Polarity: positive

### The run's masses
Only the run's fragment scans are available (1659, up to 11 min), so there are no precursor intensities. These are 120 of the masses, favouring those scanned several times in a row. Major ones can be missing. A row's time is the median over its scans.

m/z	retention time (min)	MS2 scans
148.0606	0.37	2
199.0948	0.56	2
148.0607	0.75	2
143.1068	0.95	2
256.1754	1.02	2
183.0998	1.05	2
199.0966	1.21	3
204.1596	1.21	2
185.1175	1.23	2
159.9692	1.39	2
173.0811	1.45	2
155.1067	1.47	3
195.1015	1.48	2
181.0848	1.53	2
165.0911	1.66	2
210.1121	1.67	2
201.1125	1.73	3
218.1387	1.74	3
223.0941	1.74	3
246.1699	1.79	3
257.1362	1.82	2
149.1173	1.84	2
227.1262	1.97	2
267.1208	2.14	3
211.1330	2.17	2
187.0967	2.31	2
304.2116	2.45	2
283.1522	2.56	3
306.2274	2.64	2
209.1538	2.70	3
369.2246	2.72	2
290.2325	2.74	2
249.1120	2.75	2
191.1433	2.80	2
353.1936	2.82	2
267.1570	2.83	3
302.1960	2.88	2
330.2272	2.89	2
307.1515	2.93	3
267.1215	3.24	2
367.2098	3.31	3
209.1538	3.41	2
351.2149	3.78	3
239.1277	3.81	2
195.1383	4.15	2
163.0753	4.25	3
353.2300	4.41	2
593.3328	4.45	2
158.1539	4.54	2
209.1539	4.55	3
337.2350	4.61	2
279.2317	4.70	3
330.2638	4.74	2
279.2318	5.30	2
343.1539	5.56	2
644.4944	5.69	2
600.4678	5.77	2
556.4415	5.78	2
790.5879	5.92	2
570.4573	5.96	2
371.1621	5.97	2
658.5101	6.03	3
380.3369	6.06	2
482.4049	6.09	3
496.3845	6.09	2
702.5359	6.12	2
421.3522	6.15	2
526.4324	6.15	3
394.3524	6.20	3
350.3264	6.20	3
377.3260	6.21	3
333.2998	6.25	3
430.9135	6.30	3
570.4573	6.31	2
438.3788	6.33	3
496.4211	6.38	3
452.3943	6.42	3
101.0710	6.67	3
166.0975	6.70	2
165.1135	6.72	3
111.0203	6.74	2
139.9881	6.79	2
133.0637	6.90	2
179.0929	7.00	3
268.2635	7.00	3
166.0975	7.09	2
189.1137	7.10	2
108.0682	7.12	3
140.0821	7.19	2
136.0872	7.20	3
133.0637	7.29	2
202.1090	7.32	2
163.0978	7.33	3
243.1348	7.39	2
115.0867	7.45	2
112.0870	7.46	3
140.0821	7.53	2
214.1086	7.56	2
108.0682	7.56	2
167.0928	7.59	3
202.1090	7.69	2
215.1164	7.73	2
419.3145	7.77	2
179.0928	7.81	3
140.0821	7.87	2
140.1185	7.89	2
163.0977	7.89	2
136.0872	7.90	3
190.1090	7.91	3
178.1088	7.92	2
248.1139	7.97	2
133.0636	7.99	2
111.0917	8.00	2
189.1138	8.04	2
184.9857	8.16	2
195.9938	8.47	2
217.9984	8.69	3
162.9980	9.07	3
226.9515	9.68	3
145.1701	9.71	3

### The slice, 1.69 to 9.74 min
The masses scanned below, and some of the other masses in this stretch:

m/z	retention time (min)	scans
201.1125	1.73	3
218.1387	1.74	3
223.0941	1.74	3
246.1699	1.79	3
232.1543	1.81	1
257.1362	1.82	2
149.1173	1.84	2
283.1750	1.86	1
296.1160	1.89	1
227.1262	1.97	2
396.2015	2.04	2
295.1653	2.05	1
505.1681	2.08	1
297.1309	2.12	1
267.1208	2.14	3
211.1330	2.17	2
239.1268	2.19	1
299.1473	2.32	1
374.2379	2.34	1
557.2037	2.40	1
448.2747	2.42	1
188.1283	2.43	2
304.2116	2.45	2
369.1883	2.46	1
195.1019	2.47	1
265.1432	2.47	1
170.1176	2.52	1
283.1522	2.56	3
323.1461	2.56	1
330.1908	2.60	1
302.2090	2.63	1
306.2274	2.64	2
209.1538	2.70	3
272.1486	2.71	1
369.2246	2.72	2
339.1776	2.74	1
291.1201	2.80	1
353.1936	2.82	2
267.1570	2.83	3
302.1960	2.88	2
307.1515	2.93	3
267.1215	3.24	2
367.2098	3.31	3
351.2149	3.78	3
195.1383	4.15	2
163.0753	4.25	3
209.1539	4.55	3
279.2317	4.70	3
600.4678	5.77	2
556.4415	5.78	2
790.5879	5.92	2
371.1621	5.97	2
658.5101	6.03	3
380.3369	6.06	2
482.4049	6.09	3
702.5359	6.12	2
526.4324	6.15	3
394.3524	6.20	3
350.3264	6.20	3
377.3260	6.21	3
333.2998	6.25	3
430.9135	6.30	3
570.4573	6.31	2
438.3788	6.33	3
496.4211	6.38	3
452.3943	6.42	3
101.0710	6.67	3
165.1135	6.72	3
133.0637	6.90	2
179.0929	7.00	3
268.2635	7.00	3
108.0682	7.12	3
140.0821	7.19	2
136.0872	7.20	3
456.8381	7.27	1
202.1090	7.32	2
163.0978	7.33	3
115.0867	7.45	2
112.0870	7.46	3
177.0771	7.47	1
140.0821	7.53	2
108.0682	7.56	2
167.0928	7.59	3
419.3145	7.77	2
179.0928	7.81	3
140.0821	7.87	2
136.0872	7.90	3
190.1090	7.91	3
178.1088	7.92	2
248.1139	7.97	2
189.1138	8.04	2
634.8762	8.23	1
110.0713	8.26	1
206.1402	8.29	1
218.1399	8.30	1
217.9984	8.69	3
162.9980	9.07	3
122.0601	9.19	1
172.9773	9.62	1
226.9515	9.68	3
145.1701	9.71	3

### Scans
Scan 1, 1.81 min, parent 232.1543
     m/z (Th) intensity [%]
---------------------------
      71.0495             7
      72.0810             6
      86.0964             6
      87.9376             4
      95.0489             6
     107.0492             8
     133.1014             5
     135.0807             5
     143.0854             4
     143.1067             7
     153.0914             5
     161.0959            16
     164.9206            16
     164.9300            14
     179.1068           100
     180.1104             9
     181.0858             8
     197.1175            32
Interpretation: Likely formula C11H18O4 ([M+NH4]+, ion C11H22NO4+). Confidence 0.96.
Peak formulas, by exact mass:
  71.0495 C4H7O+
  95.0489 C6H7O+
  107.0492 C7H7O+
  133.1014 C10H13+
  135.0807 C9H11O+
  143.0854 C11H11+
  143.1067 C8H15O2+ (C3H7NO2 lost)
  153.0914 C9H13O2+
  161.0959 C11H13O+
  179.1068 C11H15O2+ (2 H2O + NH3 lost)
  197.1175 C11H17O3+ (H2O + NH3 lost)

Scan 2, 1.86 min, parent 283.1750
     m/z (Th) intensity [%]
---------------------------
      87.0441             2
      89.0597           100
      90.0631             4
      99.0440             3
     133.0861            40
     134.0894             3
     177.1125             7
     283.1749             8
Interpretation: Putatively Hexaethylene glycol (C12H26O7, [M+H]+): OCCOCCOCCOCCOCCOCCO.
Peak formulas, by exact mass:
  87.0441 C4H7O2+
  89.0597 C4H9O2+ (*CCOCCO)
  133.0861 C6H13O3+ (*CCOCCOCCO)
  177.1125 C8H17O4+ (*CCOCCOCCOCCO)
  283.1749 C12H27O7+ (precursor)

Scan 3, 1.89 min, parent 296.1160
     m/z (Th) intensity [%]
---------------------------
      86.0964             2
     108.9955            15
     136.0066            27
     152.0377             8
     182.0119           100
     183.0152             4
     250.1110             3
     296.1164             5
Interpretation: Likely formula C11H21NO6S ([M+H]+, ion C11H22NO6S+). Confidence 0.88. Likely class: Carboxylic acids and derivatives.
Possible structures for C11H21NO6S [M+H]+ (probability):
  CCCCCC(=O)CC(NCCS(=O)(=O)O)C(=O)O (in silico): 0.19
  none of these: 0.81
Peak formulas, by exact mass:
  108.9955 C2H5O3S+
  136.0066 C3H6NO3S+
  152.0377 C4H10NO3S+
  182.0119 C4H8NO5S+
  296.1164 C11H22NO6S+ (precursor)

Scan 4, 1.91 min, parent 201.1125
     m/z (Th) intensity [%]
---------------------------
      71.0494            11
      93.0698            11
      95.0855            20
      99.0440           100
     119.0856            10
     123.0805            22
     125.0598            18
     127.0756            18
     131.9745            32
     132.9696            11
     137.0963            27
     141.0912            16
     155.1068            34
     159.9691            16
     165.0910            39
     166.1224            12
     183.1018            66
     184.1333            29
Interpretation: Composition C10H17O4+; not identified further. Confidence 1.00.
Peak formulas, by exact mass:
  71.0494 C4H7O+
  93.0698 C7H9+
  95.0855 C7H11+
  99.0440 C5H7O2+
  119.0856 C9H11+
  123.0805 C8H11O+ (C2H6O3 lost)
  125.0598 C7H9O2+ (C3H8O2 lost)
  127.0756 C7H11O2+ (C3H6O2 lost)
  137.0963 C9H13O+ (CH2O2 + H2O lost)
  141.0912 C8H13O2+ (C2H4O2 lost)
  155.1068 C9H15O2+ (CH2O2 lost)
  165.0910 C10H13O2+ (2 H2O lost)
  183.1018 C10H15O3+ (H2O lost)

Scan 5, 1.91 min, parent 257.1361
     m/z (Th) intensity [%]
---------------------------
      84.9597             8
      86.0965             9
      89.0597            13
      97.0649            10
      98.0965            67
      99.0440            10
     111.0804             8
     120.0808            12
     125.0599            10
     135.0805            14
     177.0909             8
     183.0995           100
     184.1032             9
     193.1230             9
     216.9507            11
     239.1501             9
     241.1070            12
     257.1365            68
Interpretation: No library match. No confident formula. Fragments with one fitting formula: 120.0808 C8H10N+, 98.0965 C6H12N+, 89.0597 C4H9O2+, 86.0965 C5H12N+.

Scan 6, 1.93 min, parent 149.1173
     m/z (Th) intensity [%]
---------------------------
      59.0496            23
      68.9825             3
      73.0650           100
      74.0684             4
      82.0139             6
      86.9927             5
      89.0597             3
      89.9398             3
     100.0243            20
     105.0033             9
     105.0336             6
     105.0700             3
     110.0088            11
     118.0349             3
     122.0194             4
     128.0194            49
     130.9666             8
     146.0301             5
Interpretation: Likely formula C7H16O3 ([M+H]+, ion C7H17O3+). Confidence 0.98.
Peak formulas, by exact mass:
  59.0496 C3H7O+ (C4H10O2 lost)
  73.0650 C4H9O+ (C3H8O2 lost)

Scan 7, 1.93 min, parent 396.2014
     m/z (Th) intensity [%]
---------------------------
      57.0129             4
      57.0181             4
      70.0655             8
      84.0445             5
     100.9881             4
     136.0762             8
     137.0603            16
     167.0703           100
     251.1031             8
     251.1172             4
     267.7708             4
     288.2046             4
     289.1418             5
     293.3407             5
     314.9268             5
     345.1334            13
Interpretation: Best ion formula, uncertain: C20H30NO7+. A better scan would help confirm this. Confidence 0.80.
Peak formulas, by exact mass:
  137.0603 C8H9O2+
  167.0703 C9H11O3+

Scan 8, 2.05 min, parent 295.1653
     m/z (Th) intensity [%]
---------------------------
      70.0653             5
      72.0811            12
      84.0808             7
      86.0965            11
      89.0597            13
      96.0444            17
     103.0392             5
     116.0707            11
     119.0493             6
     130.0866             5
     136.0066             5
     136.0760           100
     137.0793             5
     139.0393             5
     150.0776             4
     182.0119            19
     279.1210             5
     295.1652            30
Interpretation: Likely formula C15H22N2O4 ([M+H]+, ion C15H23N2O4+). Confidence 0.94.
Possible structures for C15H22N2O4 [M+H]+ (probability):
  H-Tyr-Ile-OH, CCC(C)C(NC(=O)C(N)Cc1ccc(O)cc1)C(=O)O: 0.11
  H-Tyr-Leu-OH, CC(C)CC(NC(=O)C(N)Cc1ccc(O)cc1)C(=O)O: 0.10
  none of these: 0.79
Peak formulas, by exact mass:
  70.0653 C4H8N+
  72.0811 C4H10N+
  84.0808 C5H10N+
  86.0965 C5H12N+
  96.0444 C5H6NO+
  103.0392 C4H7O3+
  116.0707 C5H10NO2+
  119.0493 C8H7O+
  130.0866 C6H12NO2+
  136.0760 C8H10NO+
  139.0393 C7H7O3+
  295.1652 C15H23N2O4+ (precursor)

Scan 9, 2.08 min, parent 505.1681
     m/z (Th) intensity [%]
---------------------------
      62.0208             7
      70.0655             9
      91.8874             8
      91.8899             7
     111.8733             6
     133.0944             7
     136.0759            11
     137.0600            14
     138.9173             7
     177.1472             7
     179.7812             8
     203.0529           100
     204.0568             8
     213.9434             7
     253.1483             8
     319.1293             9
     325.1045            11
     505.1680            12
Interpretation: Likely formula C23H30O11 ([M+Na]+, ion C23H30NaO11+). Confidence 0.85.
Peak formulas, by exact mass:
  137.0600 C8H9O2+
  203.0529 C6H12NaO6+
  325.1045 C17H18NaO5+
  505.1680 C23H30NaO11+ (precursor)

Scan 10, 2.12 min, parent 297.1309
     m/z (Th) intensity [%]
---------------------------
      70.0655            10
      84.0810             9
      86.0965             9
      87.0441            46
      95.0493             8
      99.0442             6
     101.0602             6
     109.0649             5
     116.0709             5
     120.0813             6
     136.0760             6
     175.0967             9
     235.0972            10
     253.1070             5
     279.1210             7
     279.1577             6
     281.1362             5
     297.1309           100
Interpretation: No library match. No confident formula. Mass differences fit H2O to 279.1210. Fragments with one fitting formula: 136.0760 C8H10NO+, 120.0813 C8H10N+, 116.0709 C5H10NO2+, 109.0649 C7H9O+, 101.0602 C5H9O2+, 99.0442 C5H7O2+, 95.0493 C6H7O+, 87.0441 C4H7O2+, 86.0965 C5H12N+, 84.0810 C5H10N+, 70.0655 C4H8N+. Often a marker: 86.0965 (leucine or isoleucine immonium), 84.0810 (lysine or pipecolate immonium), 70.0655 (proline immonium); isomers are possible.

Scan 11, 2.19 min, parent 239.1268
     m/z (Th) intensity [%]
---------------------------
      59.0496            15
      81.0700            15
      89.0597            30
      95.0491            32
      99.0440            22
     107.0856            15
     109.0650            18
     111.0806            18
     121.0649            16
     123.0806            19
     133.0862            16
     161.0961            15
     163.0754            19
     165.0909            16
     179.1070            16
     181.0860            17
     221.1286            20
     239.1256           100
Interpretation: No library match. No confident formula. Mass differences fit C2H4O2 to 179.1070, C5H8O4 to 107.0856. Fragments with one fitting formula: 133.0862 C6H13O3+, 123.0806 C8H11O+, 121.0649 C8H9O+, 111.0806 C7H11O+, 109.0650 C7H9O+, 107.0856 C8H11+, 99.0440 C5H7O2+, 95.0491 C6H7O+, 89.0597 C4H9O2+, 81.0700 C6H9+, 59.0496 C3H7O+. Often a marker: 133.0862 (polyethylene glycol unit), 89.0597 (polyethylene glycol unit); isomers are possible.

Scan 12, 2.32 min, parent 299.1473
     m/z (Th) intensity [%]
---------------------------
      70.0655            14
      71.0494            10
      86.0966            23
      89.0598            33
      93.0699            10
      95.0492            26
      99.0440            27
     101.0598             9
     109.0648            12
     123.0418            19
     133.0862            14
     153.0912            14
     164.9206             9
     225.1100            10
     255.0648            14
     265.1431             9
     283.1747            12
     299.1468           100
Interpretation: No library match. No confident formula. Fragments with one fitting formula: 153.0912 C9H13O2+, 133.0862 C6H13O3+, 109.0648 C7H9O+, 101.0598 C5H9O2+, 99.0440 C5H7O2+, 95.0492 C6H7O+, 93.0699 C7H9+, 89.0598 C4H9O2+, 86.0966 C5H12N+, 71.0494 C4H7O+, 70.0655 C4H8N+. Often a marker: 133.0862 (polyethylene glycol unit), 89.0598 (polyethylene glycol unit), 86.0966 (leucine or isoleucine immonium); isomers are possible.

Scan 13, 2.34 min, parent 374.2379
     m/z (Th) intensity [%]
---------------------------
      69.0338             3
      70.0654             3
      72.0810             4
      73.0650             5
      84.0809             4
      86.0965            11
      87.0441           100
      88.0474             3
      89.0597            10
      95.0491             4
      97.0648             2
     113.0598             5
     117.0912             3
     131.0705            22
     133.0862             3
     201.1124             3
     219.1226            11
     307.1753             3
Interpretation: Best ion formula, uncertain: C15H36NO9+. Confidence 0.66.
Possible structures for C15H32O9 [M+NH4]+ (probability):
  COC(O)COCCOCCOCCOCCOCCOCCO: 0.41
  none of these: 0.59
Peak formulas, by exact mass:
  73.0650 C4H9O+
  87.0441 C4H7O2+
  89.0597 C4H9O2+
  113.0598 C6H9O2+
  131.0705 C6H11O3+

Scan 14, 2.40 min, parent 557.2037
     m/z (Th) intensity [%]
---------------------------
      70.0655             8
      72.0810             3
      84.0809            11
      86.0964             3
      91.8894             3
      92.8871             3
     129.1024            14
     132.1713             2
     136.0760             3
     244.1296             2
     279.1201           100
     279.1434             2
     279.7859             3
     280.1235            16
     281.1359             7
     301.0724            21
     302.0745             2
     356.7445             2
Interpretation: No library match. No confident formula. Fragments with one fitting formula: 129.1024 C6H13N2O+, 84.0809 C5H10N+, 70.0655 C4H8N+.

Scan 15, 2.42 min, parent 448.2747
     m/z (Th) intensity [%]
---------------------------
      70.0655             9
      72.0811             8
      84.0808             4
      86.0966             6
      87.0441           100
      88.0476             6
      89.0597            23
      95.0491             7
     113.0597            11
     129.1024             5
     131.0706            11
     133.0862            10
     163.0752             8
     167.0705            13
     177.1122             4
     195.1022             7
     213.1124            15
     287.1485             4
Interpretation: Best ion formula, uncertain: C18H42NO11+. Confidence 0.62.
Peak formulas, by exact mass:
  87.0441 C4H7O2+
  89.0597 C4H9O2+
  95.0491 C6H7O+
  113.0597 C6H9O2+
  131.0706 C6H11O3+
  133.0862 C6H13O3+
  163.0752 C10H11O2+
  167.0705 C9H11O3+
  177.1122 C8H17O4+
  195.1022 C11H15O3+
  213.1124 C11H17O4+

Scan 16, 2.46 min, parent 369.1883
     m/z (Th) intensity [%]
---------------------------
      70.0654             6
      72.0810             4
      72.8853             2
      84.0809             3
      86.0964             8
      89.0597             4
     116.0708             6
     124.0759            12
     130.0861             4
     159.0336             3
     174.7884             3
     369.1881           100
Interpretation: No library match. No confident formula. Fragments with one fitting formula: 130.0861 C6H12NO2+, 124.0759 C7H10NO+, 116.0708 C5H10NO2+, 89.0597 C4H9O2+, 86.0964 C5H12N+, 84.0809 C5H10N+, 72.0810 C4H10N+, 70.0654 C4H8N+. Often a marker: 89.0597 (polyethylene glycol unit), 86.0964 (leucine or isoleucine immonium), 84.0809 (lysine or pipecolate immonium); isomers are possible.

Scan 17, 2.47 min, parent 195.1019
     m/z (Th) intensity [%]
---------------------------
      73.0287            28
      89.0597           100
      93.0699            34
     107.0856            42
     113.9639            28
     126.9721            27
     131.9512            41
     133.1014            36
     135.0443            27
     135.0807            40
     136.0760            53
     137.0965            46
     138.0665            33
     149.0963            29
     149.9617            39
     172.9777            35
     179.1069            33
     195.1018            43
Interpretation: Likely formula C11H14O3 ([M+H]+, ion C11H15O3+). Confidence 0.94.
Peak formulas, by exact mass:
  73.0287 C3H5O2+
  93.0699 C7H9+
  107.0856 C8H11+ (C3H4O3 lost)
  133.1014 C10H13+ (CH2O3 lost)
  135.0443 C8H7O2+ (C3H8O lost)
  135.0807 C9H11O+ (C2H4O2 lost)
  137.0965 C9H13O+ (C2H2O2 lost)
  149.0963 C10H13O+ (CH2O2 lost)
  195.1018 C11H15O3+ (precursor)

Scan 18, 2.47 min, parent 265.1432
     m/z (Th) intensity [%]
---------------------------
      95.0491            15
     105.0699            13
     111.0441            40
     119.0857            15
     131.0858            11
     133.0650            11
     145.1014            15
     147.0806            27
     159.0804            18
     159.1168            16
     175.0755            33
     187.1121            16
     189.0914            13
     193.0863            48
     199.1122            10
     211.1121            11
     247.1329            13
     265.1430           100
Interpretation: Composition C15H21O4+; not identified further. Confidence 1.00.
Peak formulas, by exact mass:
  95.0491 C6H7O+
  105.0699 C8H9+
  111.0441 C6H7O2+
  119.0857 C9H11+
  131.0858 C10H11+
  133.0650 C9H9O+
  145.1014 C11H13+
  147.0806 C10H11O+
  159.0804 C11H11O+
  159.1168 C12H15+
  175.0755 C11H11O2+ (C4H10O2 lost)
  187.1121 C13H15O+ (C2H6O3 lost)
  189.0914 C12H13O2+ (C3H8O2 lost)
  193.0863 C11H13O3+ (C4H8O lost)
  199.1122 C14H15O+
  211.1121 C15H15O+ (3 H2O lost)
  247.1329 C15H19O3+ (H2O lost)
  265.1430 C15H21O4+ (precursor)

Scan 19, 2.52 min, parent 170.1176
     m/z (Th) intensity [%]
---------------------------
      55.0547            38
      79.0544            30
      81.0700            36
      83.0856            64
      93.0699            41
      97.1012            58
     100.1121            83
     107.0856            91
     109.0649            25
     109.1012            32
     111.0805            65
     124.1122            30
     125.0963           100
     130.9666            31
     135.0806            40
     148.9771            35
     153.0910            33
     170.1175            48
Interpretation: Composition C9H16NO2+; not identified further. Confidence 1.00.
Peak formulas, by exact mass:
  55.0547 C4H7+
  79.0544 C6H7+ (C3H9NO2 lost)
  81.0700 C6H9+ (C3H7NO2 lost)
  83.0856 C6H11+ (C3H5NO2 lost)
  93.0699 C7H9+ (C2H7NO2 lost)
  97.1012 C7H13+ (C2H3NO2 lost)
  100.1121 C6H14N+ (C3H2O2 lost)
  107.0856 C8H11+ (CH5NO2 lost)
  109.0649 C7H9O+ (C2H7NO lost)
  109.1012 C8H13+ (CH3NO2 lost)
  111.0805 C7H11O+ (C2H5NO lost)
  124.1122 C8H14N+ (CH2O2 lost)
  125.0963 C8H13O+ (CH3NO lost)
  135.0806 C9H11O+ (H2O + NH3 lost)
  153.0910 C9H13O2+ (NH3 lost)
  170.1175 C9H16NO2+ (precursor)

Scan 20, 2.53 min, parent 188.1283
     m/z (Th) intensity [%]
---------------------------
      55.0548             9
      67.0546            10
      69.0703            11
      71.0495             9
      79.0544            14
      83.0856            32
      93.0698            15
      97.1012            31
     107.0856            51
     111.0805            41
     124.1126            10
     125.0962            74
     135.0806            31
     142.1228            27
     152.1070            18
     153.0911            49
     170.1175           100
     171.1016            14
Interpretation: Tentatively 9-amino-9-oxononanoic acid, NC(=O)CCCCCCCC(=O)O (C9H17NO3, [M+H]+). Confidence 0.51.
Possible structures for C9H17NO3 [M+H]+ (probability):
  9-amino-9-oxononanoic acid, NC(=O)CCCCCCCC(=O)O: 0.51
  8-amino-7-oxononanoic acid, CC(N)C(=O)CCCCCC(=O)O: 0.07
  8-amino-2-methyl-8-oxooctanoic acid, CC(CCCCCC(N)=O)C(=O)O: 0.05
  none of these: 0.37
Peak formulas, by exact mass:
  55.0548 C4H7+
  67.0546 C5H7+
  69.0703 C5H9+
  71.0495 C4H7O+
  79.0544 C6H7+
  83.0856 C6H11+
  93.0698 C7H9+
  97.1012 C7H13+ (C2H5NO3 lost)
  107.0856 C8H11+
  111.0805 C7H11O+ (C2H7NO2 lost)
  124.1126 C8H14N+ (CH2O2 + H2O lost)
  125.0962 C8H13O+ (CH5NO2 lost)
  135.0806 C9H11O+ (2 H2O + NH3 lost)
  142.1228 C8H16NO+ (CH2O2 lost)
  152.1070 C9H14NO+ (2 H2O lost)
  153.0911 C9H13O2+ (H2O + NH3 lost)
  170.1175 C9H16NO2+ (H2O lost)
  171.1016 C9H15O3+ (NH3 lost)

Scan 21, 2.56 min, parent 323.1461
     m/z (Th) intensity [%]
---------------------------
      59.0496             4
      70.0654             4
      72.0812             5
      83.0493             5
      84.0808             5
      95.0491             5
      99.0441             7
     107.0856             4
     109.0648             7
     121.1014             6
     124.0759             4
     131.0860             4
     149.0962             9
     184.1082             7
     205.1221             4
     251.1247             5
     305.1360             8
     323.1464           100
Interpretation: Best ion formula, uncertain: C13H19N6O4+. A better scan would help confirm this. Confidence 0.67.
Possible structures for C13H18N6O4 [M+H]+ (probability):
  CCN(CC)CCNc1n[n+]([O-])c2cc([N+](=O)[O-])ccc2[n+]1[O-]: 0.27
  none of these: 0.73
Peak formulas, by exact mass:
  59.0496 C3H7O+
  70.0654 C4H8N+
  72.0812 C4H10N+
  83.0493 C5H7O+
  84.0808 C5H10N+
  95.0491 C6H7O+
  99.0441 C5H7O2+
  107.0856 C8H11+
  109.0648 C7H9O+
  121.1014 C9H13+
  124.0759 C7H10NO+
  184.1082 C8H14N3O2+
  205.1221 C11H15N3O+•
  251.1247 C10H15N6O2+ (C3H4O2 lost)
  305.1360 C13H17N6O3+ (H2O lost)
  323.1464 C13H19N6O4+ (precursor)

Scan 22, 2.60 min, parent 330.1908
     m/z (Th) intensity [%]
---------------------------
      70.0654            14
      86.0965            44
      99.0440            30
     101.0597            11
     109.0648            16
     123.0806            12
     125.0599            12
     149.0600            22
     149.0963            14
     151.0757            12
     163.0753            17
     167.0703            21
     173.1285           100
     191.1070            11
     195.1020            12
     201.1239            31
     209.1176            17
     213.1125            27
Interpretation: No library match. No confident formula. Fragments with one fitting formula: 173.1285 C8H17N2O2+, 151.0757 C9H11O2+, 149.0963 C10H13O+, 125.0599 C7H9O2+, 123.0806 C8H11O+, 109.0648 C7H9O+, 101.0597 C5H9O2+, 99.0440 C5H7O2+, 86.0965 C5H12N+, 70.0654 C4H8N+. Often a marker: 86.0965 (leucine or isoleucine immonium); isomers are possible.

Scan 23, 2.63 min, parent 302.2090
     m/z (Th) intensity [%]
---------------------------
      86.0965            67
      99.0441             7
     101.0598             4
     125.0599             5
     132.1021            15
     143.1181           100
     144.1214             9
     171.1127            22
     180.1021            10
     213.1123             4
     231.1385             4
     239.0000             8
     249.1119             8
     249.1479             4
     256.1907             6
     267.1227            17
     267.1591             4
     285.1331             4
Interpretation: Best ion formula, uncertain: C14H28N3O4+. Confidence 0.69.
Peak formulas, by exact mass:
  86.0965 C5H12N+
  99.0441 C5H7O2+
  101.0598 C5H9O2+
  125.0599 C7H9O2+
  132.1021 C6H14NO2+
  143.1181 C7H15N2O+
  171.1127 C8H15N2O2+

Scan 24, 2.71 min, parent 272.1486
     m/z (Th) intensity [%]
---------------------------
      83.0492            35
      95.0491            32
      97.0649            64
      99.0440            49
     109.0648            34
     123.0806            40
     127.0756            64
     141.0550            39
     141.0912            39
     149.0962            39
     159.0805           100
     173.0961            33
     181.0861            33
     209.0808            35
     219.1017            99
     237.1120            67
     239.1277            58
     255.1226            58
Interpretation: Likely formula C13H18O5 ([M+NH4]+, ion C13H22NO5+). Confidence 0.75.
Peak formulas, by exact mass:
  83.0492 C5H7O+
  95.0491 C6H7O+
  97.0649 C6H9O+
  99.0440 C5H7O2+
  109.0648 C7H9O+
  123.0806 C8H11O+
  127.0756 C7H11O2+
  141.0550 C7H9O3+
  141.0912 C8H13O2+
  149.0962 C10H13O+
  159.0805 C11H11O+
  173.0961 C12H13O+
  181.0861 C10H13O3+ (C3H9NO2 lost)
  209.0808 C11H13O4+
  219.1017 C13H15O3+ (2 H2O + NH3 lost)
  237.1120 C13H17O4+ (H2O + NH3 lost)
  255.1226 C13H19O5+ (NH3 lost)

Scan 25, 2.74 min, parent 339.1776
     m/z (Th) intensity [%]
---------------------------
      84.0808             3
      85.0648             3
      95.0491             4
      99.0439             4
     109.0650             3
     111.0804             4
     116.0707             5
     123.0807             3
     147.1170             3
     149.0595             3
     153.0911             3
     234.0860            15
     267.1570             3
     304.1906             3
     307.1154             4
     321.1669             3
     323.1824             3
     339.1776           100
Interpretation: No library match. No confident formula. Mass differences fit H2O to 321.1669. Fragments with one fitting formula: 147.1170 C11H15+, 123.0807 C8H11O+, 116.0707 C5H10NO2+, 111.0804 C7H11O+, 109.0650 C7H9O+, 99.0439 C5H7O2+, 95.0491 C6H7O+, 85.0648 C5H9O+, 84.0808 C5H10N+. Often a marker: 84.0808 (lysine or pipecolate immonium); isomers are possible.

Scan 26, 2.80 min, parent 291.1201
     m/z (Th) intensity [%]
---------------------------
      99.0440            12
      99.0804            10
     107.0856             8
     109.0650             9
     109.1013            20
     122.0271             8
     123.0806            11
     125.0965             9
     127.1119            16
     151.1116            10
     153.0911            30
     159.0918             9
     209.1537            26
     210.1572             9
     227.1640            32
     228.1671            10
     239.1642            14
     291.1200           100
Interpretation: Likely formula C14H20O5 ([M+Na]+, ion C14H20NaO5+). Confidence 0.71.
Peak formulas, by exact mass:
  99.0440 C5H7O2+
  99.0804 C6H11O+
  107.0856 C8H11+
  109.0650 C7H9O+
  109.1013 C8H13+
  123.0806 C8H11O+
  125.0965 C8H13O+
  127.1119 C8H15O+
  151.1116 C10H15O+
  153.0911 C9H13O2+
  291.1200 C14H20NaO5+ (precursor)

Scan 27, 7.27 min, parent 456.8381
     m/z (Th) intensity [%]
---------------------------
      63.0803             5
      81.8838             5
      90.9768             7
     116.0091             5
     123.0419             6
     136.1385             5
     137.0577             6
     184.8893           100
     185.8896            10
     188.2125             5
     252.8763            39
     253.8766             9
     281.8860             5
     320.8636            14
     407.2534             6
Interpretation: Likely inorganic or metal-containing ion. Confidence 0.80.

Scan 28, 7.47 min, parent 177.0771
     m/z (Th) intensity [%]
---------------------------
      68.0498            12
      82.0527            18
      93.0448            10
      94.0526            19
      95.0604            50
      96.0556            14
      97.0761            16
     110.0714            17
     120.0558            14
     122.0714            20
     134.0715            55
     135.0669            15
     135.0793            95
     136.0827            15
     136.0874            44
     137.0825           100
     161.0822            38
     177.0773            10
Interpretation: Best ion formula, uncertain: C8H9N4O+. Confidence 0.85.
Peak formulas, by exact mass:
  68.0498 C4H6N+
  93.0448 C5H5N2+ (C3H4N2O lost)
  94.0526 C5H6N2+•
  95.0604 C5H7N2+ (C3H2N2O lost)
  96.0556 C4H6N3+ (C4H3NO lost)
  110.0714 C5H8N3+ (C3HNO lost)
  120.0558 C6H6N3+ (C2H3NO lost)
  122.0714 C6H8N3+ (C2HNO lost)
  134.0715 C7H8N3+ (HNCO lost)
  135.0669 C6H7N4+ (C2H2O lost)
  135.0793 C7H9N3+•
  177.0773 C8H9N4O+ (precursor)

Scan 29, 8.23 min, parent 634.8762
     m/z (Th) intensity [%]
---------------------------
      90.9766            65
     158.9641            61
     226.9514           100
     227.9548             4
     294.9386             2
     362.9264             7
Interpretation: Likely salt cluster ion. Confidence 0.80.

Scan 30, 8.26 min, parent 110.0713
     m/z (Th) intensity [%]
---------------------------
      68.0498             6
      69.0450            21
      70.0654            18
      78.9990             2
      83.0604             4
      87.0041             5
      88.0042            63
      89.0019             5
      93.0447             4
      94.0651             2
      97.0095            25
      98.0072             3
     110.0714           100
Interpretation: Composition C5H8N3+; not identified further. A better scan would help confirm this.

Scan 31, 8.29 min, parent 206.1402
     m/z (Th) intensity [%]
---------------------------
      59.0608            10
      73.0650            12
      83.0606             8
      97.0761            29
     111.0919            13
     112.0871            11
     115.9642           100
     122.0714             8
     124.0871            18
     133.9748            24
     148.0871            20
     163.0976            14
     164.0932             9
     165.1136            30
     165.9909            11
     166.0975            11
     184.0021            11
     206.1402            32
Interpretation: Composition C10H16N5+; not identified further. A better scan would help confirm this.

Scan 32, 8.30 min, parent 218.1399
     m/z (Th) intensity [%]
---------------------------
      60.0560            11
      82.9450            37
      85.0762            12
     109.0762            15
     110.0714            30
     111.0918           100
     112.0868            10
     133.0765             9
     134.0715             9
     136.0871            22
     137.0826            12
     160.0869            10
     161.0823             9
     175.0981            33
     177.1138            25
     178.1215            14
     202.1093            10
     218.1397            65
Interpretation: Best ion formula, uncertain: C11H16N5+. This ion alone may not settle the call. Confidence 0.78.
Peak formulas, by exact mass:
  85.0762 C4H9N2+
  109.0762 C6H9N2+
  110.0714 C5H8N3+
  111.0918 C6H11N2+
  112.0868 C5H10N3+
  133.0765 C8H9N2+ (C3H7N3 lost)
  134.0715 C7H8N3+ (C4H8N2 lost)
  136.0871 C7H10N3+ (C4H6N2 lost)
  137.0826 C6H9N4+ (C5H7N lost)
  160.0869 C9H10N3+ (C2H6N2 lost)
  161.0823 C8H9N4+ (C3H7N lost)
  175.0981 C9H11N4+ (C2H5N lost)
  178.1215 C9H14N4+•
  202.1093 C10H12N5+ (CH4 lost)
  218.1397 C11H16N5+ (precursor)

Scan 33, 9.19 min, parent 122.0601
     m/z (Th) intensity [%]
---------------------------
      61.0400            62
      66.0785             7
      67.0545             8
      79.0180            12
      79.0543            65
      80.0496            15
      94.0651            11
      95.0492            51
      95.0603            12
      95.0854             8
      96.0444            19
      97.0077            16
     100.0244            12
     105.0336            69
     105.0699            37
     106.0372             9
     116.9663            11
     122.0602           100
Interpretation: Tentatively Benzamide, NC(=O)c1ccccc1 (C7H7NO, [M+H]+). Confidence 0.51.
Possible structures for C7H7NO [M+H]+ (probability):
  Benzamide, NC(=O)c1ccccc1: 0.51
  none of these: 0.49
Peak formulas, by exact mass:
  67.0545 C5H7+ (C2HNO lost)
  79.0180 C5H3O+ (C2H5N lost)
  79.0543 C6H7+ (HNCO lost)
  80.0496 C5H6N+ (C2H2O lost)
  94.0651 C6H8N+ (CO lost)
  95.0492 C6H7O+ (HCN lost)
  96.0444 C5H6NO+ (C2H2 lost)
  105.0336 C7H5O+ (NH3 lost)
  122.0602 C7H8NO+ (precursor)

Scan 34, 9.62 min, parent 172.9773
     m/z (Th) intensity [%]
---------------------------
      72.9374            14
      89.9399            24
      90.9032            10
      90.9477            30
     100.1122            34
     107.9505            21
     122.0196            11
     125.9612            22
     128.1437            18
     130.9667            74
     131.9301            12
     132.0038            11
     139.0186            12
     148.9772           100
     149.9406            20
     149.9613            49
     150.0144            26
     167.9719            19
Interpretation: Likely inorganic or metal-containing ion. Confidence 0.80.

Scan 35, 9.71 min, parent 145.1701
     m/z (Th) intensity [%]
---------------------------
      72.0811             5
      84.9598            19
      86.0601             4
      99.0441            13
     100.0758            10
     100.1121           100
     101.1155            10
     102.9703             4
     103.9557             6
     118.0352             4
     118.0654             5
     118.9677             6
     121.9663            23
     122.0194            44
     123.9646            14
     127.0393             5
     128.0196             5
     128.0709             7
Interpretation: Likely formula C8H20N2 ([M+H]+, ion C8H21N2+). Much of the strong signal is not assigned to this ion.

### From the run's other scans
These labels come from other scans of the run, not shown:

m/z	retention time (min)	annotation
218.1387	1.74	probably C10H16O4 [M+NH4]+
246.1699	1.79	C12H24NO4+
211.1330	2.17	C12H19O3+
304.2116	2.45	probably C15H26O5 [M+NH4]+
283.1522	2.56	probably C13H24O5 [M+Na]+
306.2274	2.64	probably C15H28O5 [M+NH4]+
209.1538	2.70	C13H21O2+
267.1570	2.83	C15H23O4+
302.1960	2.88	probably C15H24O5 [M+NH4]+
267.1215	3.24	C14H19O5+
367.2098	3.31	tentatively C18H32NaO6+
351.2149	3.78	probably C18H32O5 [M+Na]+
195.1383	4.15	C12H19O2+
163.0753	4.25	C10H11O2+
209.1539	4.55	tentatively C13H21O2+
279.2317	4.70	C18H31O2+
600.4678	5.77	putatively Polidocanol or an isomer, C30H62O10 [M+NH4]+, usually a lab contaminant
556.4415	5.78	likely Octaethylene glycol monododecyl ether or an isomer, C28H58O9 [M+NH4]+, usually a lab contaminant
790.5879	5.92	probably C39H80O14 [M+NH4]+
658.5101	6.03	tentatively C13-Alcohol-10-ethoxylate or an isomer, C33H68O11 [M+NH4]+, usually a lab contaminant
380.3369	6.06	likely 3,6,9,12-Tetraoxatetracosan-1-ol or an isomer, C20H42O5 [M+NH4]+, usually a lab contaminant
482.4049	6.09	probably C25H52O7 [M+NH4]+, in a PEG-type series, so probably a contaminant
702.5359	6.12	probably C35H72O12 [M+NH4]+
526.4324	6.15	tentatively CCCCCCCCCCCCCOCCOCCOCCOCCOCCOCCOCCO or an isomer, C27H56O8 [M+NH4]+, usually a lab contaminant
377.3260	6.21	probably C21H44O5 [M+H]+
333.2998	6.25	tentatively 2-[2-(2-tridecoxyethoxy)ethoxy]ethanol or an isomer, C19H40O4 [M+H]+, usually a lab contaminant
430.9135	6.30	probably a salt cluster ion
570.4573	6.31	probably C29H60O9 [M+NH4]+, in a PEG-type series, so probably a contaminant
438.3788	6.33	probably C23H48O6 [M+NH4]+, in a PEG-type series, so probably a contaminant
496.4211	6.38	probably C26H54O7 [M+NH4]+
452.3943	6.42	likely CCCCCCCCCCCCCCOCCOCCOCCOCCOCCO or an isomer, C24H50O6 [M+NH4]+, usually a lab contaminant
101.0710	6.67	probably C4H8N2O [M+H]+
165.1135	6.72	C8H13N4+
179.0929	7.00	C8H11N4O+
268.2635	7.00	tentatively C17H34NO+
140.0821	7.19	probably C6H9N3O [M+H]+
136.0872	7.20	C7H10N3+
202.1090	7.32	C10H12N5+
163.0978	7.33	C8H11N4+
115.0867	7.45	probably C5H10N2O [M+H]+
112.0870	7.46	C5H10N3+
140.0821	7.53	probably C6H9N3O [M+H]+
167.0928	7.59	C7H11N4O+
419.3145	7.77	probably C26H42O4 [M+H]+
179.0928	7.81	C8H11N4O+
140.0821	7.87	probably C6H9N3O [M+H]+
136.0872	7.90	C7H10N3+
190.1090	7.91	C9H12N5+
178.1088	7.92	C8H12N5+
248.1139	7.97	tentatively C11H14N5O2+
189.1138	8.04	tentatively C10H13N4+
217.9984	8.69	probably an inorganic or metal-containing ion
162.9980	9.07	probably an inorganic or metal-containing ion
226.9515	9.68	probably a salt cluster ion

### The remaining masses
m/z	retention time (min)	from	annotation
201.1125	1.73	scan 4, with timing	probably [M+H]+ of the molecule that gives 218.1387 (C10H16O4)
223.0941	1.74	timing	probably [M+Na]+ of the molecule that gives 218.1387 (C10H16O4)
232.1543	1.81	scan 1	probably C11H18O4 [M+NH4]+
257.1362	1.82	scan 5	not assigned
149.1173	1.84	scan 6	probably C7H16O3 [M+H]+
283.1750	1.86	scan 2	putatively Hexaethylene glycol, C12H26O7 [M+H]+, usually a lab contaminant
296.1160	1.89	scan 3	probably C11H21NO6S [M+H]+
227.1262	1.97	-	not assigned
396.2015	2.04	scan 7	tentatively C20H30NO7+
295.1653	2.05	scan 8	probably C15H22N2O4 [M+H]+
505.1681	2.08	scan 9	probably C23H30O11 [M+Na]+
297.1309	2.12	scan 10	not assigned
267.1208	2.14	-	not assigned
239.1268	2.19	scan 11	not assigned
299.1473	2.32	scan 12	not assigned
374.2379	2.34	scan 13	tentatively C15H36NO9+
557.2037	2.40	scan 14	not assigned
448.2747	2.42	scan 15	tentatively C18H42NO11+
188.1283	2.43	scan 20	tentatively 9-amino-9-oxononanoic acid, C9H17NO3 [M+H]+
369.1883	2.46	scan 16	not assigned
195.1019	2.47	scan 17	probably C11H14O3 [M+H]+
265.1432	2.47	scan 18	C15H21O4+
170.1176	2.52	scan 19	C9H16NO2+
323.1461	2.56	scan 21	tentatively C13H19N6O4+
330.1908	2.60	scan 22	not assigned
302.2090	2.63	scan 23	tentatively C14H28N3O4+
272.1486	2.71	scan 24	probably C13H18O5 [M+NH4]+
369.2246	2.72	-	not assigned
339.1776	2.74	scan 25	not assigned
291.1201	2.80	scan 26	probably C14H20O5 [M+Na]+
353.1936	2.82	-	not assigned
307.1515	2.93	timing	probably [M+Na]+ of the molecule that gives 302.1960 (C15H24O5)
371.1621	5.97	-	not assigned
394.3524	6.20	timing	probably [M+NH4]+ of the molecule that gives 377.3260 (C21H44O5)
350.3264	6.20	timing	probably [M+NH4]+ of the molecule that gives 333.2998 (tentatively 2-[2-(2-tridecoxyethoxy)ethoxy]ethanol or an isomer), usually a lab contaminant
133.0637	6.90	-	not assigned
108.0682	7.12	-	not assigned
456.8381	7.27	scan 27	probably an inorganic or metal-containing ion
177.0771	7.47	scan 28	tentatively C8H9N4O+
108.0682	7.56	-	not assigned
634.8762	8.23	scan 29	probably a salt cluster ion
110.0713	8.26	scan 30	probably C5H8N3+
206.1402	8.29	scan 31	probably C10H16N5+
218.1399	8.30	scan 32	tentatively C11H16N5+
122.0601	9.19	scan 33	tentatively Benzamide, C7H7NO [M+H]+
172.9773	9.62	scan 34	probably an inorganic or metal-containing ion
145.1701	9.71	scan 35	probably C8H20N2 [M+H]+ (the spectrum may be mixed)

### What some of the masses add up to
- At 1.74 min, 3 masses probably come from one molecule, C10H16O4: 218.1387 [M+NH4]+, 201.1125 [M+H]+ and 223.0941 [M+Na]+.
- At 2.88 min, 2 masses probably come from one molecule, C15H24O5: 302.1960 [M+NH4]+ and 307.1515 [M+Na]+.
- At 6.21 min, 2 masses probably come from one molecule, C21H44O5: 377.3260 [M+H]+ and 394.3524 [M+NH4]+.
- At 6.25 min, 2 masses probably come from one molecule, tentatively 2-[2-(2-tridecoxyethoxy)ethoxy]ethanol or an isomer (C19H40O4), usually a lab contaminant: 333.2998 [M+H]+ and 350.3264 [M+NH4]+.